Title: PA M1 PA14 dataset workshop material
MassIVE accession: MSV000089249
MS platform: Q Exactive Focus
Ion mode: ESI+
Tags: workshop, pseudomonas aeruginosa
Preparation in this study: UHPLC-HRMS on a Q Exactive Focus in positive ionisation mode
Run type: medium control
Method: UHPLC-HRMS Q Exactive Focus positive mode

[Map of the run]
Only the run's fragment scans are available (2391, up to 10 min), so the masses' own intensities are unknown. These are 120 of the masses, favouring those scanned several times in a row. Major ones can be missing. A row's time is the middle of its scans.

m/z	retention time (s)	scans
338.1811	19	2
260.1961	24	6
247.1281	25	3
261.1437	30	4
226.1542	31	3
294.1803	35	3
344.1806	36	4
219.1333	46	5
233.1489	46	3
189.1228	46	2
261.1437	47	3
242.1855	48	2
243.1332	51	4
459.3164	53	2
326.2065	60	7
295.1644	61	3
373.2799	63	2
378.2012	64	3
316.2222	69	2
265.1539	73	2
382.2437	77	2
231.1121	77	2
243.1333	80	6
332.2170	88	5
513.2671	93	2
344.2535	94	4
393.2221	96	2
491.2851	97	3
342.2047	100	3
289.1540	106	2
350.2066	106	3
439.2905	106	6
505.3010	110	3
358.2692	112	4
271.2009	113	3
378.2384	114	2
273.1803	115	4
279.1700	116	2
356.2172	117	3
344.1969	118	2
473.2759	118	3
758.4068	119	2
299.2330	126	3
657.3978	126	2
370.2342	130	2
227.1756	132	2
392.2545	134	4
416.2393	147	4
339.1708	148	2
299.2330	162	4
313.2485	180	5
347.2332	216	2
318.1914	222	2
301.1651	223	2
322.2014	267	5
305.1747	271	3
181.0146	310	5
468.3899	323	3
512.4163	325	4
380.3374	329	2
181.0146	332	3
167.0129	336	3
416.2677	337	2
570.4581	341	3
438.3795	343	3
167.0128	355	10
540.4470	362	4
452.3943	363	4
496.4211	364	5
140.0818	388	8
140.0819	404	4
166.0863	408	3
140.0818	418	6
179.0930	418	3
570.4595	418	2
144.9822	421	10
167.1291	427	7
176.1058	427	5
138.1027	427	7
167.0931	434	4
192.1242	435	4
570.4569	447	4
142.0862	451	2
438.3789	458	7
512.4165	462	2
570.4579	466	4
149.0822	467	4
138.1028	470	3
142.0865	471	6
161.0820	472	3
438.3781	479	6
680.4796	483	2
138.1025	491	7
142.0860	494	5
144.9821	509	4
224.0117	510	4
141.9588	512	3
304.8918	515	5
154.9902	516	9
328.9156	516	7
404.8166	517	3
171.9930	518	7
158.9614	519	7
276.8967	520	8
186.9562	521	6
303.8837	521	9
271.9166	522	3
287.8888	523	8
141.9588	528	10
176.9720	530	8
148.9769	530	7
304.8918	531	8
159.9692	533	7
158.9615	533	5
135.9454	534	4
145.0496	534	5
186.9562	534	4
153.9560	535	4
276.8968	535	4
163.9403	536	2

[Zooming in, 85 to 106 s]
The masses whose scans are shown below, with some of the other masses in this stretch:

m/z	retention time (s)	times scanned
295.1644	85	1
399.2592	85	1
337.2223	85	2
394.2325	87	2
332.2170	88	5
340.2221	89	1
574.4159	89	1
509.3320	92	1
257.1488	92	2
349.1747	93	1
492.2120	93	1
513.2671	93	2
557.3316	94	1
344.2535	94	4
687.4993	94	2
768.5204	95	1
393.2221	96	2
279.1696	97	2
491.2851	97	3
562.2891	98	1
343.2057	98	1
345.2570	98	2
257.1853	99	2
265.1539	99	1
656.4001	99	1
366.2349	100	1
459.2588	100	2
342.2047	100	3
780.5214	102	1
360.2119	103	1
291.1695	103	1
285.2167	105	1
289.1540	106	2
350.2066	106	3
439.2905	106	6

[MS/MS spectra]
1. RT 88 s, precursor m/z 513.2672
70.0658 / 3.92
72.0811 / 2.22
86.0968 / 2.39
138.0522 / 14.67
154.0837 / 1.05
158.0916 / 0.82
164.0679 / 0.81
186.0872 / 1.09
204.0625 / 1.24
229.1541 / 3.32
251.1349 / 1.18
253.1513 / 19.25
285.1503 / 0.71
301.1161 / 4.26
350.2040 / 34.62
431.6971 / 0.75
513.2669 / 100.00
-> C25H38N4NaO6+; most likely C25H38N4O6 as [M+Na]+. No structure assigned.
Ranked candidates for C25H38N4O6 [M+Na]+: CCC(C)C(NC(=O)C(N)C(C)C)C(=O)N1CCCC1C(=O)NC(Cc1ccc(O)cc1)C(=O)O (in silico) 0.13 | CC(C)CC(NC(=O)C(N)C(C)C)C(=O)N1CCCC1C(=O)NC(Cc1ccc(O)cc1)C(=O)O (in silico) 0.08 | not listed 0.79
Peak assignments: 513.2669: precursor | 350.2040: C16H29N3NaO4+ | 301.1161: C14H18N2NaO4+ | 229.1541: C11H21N2O3+ | 138.0522: C5H9NNaO2+ | 86.0968: C5H12N+ | 72.0811: C4H10N+ | 70.0658: C4H8N+

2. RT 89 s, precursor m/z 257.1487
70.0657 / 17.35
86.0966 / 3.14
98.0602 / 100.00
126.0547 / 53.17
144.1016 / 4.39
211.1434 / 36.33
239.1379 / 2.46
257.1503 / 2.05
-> C12H21N2O4+; most likely C12H20N2O4 as [M+H]+. No structure assigned.
Ranked candidates for C12H20N2O4 [M+H]+: CCC(C)C(NC(=O)CN1CCCC1=O)C(=O)O 0.16 | CCC(C)C(NC(=O)C1CCCN1C=O)C(=O)O (in silico) 0.12 | not listed 0.72
Peak assignments: 257.1503: precursor | 211.1434: C11H19N2O2+ loss of CH2O2 | 144.1016: C7H14NO2+ | 126.0547: C6H8NO2+ | 98.0602: C5H8NO+ | 70.0657: C4H8N+

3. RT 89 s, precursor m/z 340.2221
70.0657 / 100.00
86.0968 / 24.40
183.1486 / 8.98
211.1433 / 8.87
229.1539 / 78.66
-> C17H30N3O4+; most likely C17H29N3O4 as [M+H]+. No structure assigned.
Peak assignments: 229.1539: C11H21N2O3+ | 211.1433: C11H19N2O2+ | 183.1486: C10H19N2O+ | 86.0968: C5H12N+ | 70.0657: C4H8N+

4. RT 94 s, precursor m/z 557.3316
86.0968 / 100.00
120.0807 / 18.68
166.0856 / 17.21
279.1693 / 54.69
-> [2M+H]+ of C15H22N2O3; a weak lead is H-Leu-Phe-OH, CC(C)CC(N)C(=O)NC(Cc1ccccc1)C(=O)O or something close to it. Another ion of the same compound would help confirm this.
Peak assignments: 279.1693: C15H23N2O3+ | 166.0856: C9H12NO2+ | 120.0807: C8H10N+ | 86.0968: C5H12N+

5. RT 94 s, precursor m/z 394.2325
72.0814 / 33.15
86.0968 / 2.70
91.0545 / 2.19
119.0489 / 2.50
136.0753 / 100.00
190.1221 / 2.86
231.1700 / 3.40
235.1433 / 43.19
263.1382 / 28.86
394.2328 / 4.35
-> [M+H]+ of C20H31N3O5; a weak lead is Tyr-Val-Leu, CC(C)CC(NC(=O)C(NC(=O)C(N)Cc1ccc(O)cc1)C(C)C)C(=O)O or something close to it.
Ranked candidates for C20H31N3O5 [M+H]+: Tyr-Val-Leu, CC(C)CC(NC(=O)C(NC(=O)C(N)Cc1ccc(O)cc1)C(C)C)C(=O)O 0.25 | Tyr-Val-Ile, CCC(C)C(NC(=O)C(NC(=O)C(N)Cc1ccc(O)cc1)C(C)C)C(=O)O 0.07 | not listed 0.68
Peak assignments: 394.2328: precursor | 263.1382: C14H19N2O3+ | 235.1433: C13H19N2O2+ | 136.0753: C8H10NO+ | 72.0814: C4H10N+

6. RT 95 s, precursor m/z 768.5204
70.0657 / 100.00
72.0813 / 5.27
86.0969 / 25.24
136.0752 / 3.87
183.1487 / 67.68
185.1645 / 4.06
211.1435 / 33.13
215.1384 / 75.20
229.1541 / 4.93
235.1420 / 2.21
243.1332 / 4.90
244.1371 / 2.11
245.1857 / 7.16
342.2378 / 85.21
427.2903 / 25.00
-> Low-mass fragments fit 86.0969 C5H12N+, 72.0813 C4H10N+, 70.0657 C4H8N+.

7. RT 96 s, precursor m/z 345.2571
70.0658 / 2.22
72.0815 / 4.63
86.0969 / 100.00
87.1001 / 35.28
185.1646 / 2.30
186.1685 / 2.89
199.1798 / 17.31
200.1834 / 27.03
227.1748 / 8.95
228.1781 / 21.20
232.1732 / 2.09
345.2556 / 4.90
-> [M+H]+ of C17H33N3O4; a weak lead is Leu-Ile-Val, CCC(C)C(NC(=O)C(N)CC(C)C)C(=O)NC(C(=O)O)C(C)C or something close to it. The selected precursor is its M+1 isotope peak.

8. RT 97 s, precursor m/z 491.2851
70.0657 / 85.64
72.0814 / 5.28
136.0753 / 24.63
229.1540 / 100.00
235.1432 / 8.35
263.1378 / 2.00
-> Comes out with scan 1, and together they fit one molecule, C25H38N4O6, as [M+Na]+ there and [M+H]+ here. The ion is then C25H39N4O6+.
Peak assignments: 235.1432: C13H19N2O2+ | 229.1540: C11H21N2O3+ | 136.0753: C8H10NO+ | 72.0814: C4H10N+ | 70.0657: C4H8N+

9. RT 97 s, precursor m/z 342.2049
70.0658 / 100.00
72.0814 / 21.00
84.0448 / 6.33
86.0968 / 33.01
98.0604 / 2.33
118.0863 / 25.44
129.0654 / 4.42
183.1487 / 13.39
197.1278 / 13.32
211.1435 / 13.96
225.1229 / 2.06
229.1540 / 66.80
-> Low-mass fragments fit 118.0863 C5H12NO2+, 86.0968 C5H12N+, 84.0448 C4H6NO+, 72.0814 C4H10N+, 70.0658 C4H8N+.

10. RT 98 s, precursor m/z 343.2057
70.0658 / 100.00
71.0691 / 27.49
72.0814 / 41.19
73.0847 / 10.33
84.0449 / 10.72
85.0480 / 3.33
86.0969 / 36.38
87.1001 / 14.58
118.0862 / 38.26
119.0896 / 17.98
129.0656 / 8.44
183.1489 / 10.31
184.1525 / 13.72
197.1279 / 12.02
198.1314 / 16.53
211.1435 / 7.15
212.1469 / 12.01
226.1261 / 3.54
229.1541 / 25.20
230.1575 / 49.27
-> Best ion formula, uncertain: C16H28N3O5+. The selected precursor is its M+1 isotope peak.

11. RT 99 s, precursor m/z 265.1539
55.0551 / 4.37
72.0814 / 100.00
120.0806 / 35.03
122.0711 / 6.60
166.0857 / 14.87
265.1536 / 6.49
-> Likely Valylphenylalanine, CC(C)C(N)C(=O)NC(Cc1ccccc1)C(=O)O or a close isomer (C14H20N2O3, [M+H]+).
Peak assignments: 265.1536: precursor | 166.0857: C9H12NO2+ loss of C5H9NO | 120.0806: C8H10N+ | 72.0814: C4H10N+ | 55.0551: C4H7+

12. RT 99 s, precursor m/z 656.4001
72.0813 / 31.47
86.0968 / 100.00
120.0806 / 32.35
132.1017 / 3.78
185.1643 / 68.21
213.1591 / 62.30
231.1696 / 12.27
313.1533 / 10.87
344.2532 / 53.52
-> Best ion formula, uncertain: C35H54N5O7+.
Peak assignments: 344.2532: C17H34N3O4+ | 231.1696: C11H23N2O3+ | 213.1591: C11H21N2O2+ | 185.1643: C10H21N2O+ | 120.0806: C8H10N+ | 86.0968: C5H12N+ | 72.0813: C4H10N+

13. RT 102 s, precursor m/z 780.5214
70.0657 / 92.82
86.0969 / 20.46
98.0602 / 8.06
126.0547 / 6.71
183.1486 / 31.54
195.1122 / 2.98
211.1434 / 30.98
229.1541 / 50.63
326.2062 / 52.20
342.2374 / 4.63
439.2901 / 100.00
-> Low-mass fragments fit 126.0547 C6H8NO2+, 98.0602 C5H8NO+, 86.0969 C5H12N+, 70.0657 C4H8N+.

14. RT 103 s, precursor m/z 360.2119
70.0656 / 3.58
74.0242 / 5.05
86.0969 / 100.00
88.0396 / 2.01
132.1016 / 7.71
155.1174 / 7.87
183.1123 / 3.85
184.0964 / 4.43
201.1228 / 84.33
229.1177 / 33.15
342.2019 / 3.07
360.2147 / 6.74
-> [M+H]+ of C16H29N3O6; a weak lead is Asp-Ile-Ile, CCC(C)C(NC(=O)C(NC(=O)C(N)CC(=O)O)C(C)CC)C(=O)O or something close to it.
Peak assignments: 360.2147: precursor | 229.1177: C10H17N2O4+ | 201.1228: C9H17N2O3+ | 184.0964: C9H14NO3+ | 155.1174: C8H15N2O+ | 132.1016: C6H14NO2+ | 86.0969: C5H12N+ | 74.0242: C2H4NO2+

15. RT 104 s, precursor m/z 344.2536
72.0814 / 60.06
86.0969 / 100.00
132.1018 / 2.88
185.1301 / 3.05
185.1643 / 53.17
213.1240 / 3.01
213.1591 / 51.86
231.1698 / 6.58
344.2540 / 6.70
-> C17H34N3O4+; most likely C17H33N3O4 as [M+H]+. No structure assigned.
Ranked candidates for C17H33N3O4 [M+H]+: Val-Ile-Ile, CCC(C)C(NC(=O)C(NC(=O)C(N)C(C)C)C(C)CC)C(=O)O 0.06 | Val-Ile-Leu, CCC(C)C(NC(=O)C(N)C(C)C)C(=O)NC(CC(C)C)C(=O)O 0.04 | Val-Leu-Ile, CCC(C)C(NC(=O)C(CC(C)C)NC(=O)C(N)C(C)C)C(=O)O 0.03 | not listed 0.87
Peak assignments: 344.2540: precursor | 231.1698: C11H23N2O3+ | 213.1591: C11H21N2O2+ | 185.1643: C10H21N2O+ | 86.0969: C5H12N+ | 72.0814: C4H10N+

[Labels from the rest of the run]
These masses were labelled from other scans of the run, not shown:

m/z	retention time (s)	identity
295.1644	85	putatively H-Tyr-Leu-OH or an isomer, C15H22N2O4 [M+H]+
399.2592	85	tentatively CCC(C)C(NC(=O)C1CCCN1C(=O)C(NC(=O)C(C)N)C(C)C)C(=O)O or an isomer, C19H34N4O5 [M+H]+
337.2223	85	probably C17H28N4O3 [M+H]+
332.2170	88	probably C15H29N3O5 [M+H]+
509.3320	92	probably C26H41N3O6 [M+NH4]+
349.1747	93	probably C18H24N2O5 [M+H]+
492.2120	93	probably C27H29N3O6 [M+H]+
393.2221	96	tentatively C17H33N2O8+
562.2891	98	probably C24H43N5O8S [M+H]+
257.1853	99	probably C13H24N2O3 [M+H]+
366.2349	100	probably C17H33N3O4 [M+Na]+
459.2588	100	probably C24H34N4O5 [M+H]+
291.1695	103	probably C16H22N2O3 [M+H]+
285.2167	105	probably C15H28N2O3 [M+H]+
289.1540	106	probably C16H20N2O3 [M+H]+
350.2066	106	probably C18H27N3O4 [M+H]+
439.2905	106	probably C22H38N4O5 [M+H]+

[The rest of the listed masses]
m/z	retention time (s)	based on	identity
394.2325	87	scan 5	tentatively Tyr-Val-Leu or an isomer, C20H31N3O5 [M+H]+
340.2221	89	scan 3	probably C17H29N3O4 [M+H]+
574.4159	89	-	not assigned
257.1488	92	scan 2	probably C12H20N2O4 [M+H]+
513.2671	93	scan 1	probably C25H38N4O6 [M+Na]+
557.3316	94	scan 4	tentatively H-Leu-Phe-OH or an isomer, C15H22N2O3 [2M+H]+
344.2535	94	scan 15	probably C17H33N3O4 [M+H]+
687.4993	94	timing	probably [2M+H]+ of the molecule that gives 344.2535 (C17H33N3O4)
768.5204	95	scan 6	not assigned
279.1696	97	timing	probably [M+H]+ of the molecule that gives 557.3316 (tentatively H-Leu-Phe-OH or an isomer)
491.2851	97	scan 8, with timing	probably [M+H]+ of the molecule that gives 513.2671 (C25H38N4O6)
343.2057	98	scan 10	perhaps an isotope peak of C16H28N3O5+
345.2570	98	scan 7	perhaps an isotope peak of C17H34N3O4+
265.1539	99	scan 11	likely Valylphenylalanine or an isomer, C14H20N2O3 [M+H]+
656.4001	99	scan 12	tentatively C35H54N5O7+
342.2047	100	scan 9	not assigned
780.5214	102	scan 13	not assigned
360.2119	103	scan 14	tentatively Asp-Ile-Ile or an isomer, C16H29N3O6 [M+H]+

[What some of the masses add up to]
- At 93 s, 2 masses probably come from one molecule, C25H38N4O6: 513.2671 [M+Na]+ and 491.2851 [M+H]+.
- At 94 s, 2 masses probably come from one molecule, tentatively H-Leu-Phe-OH or an isomer (C15H22N2O3): 557.3316 [2M+H]+ and 279.1696 [M+H]+.
- At 94 s, 2 masses probably come from one molecule, C17H33N3O4: 344.2535 [M+H]+ and 687.4993 [2M+H]+.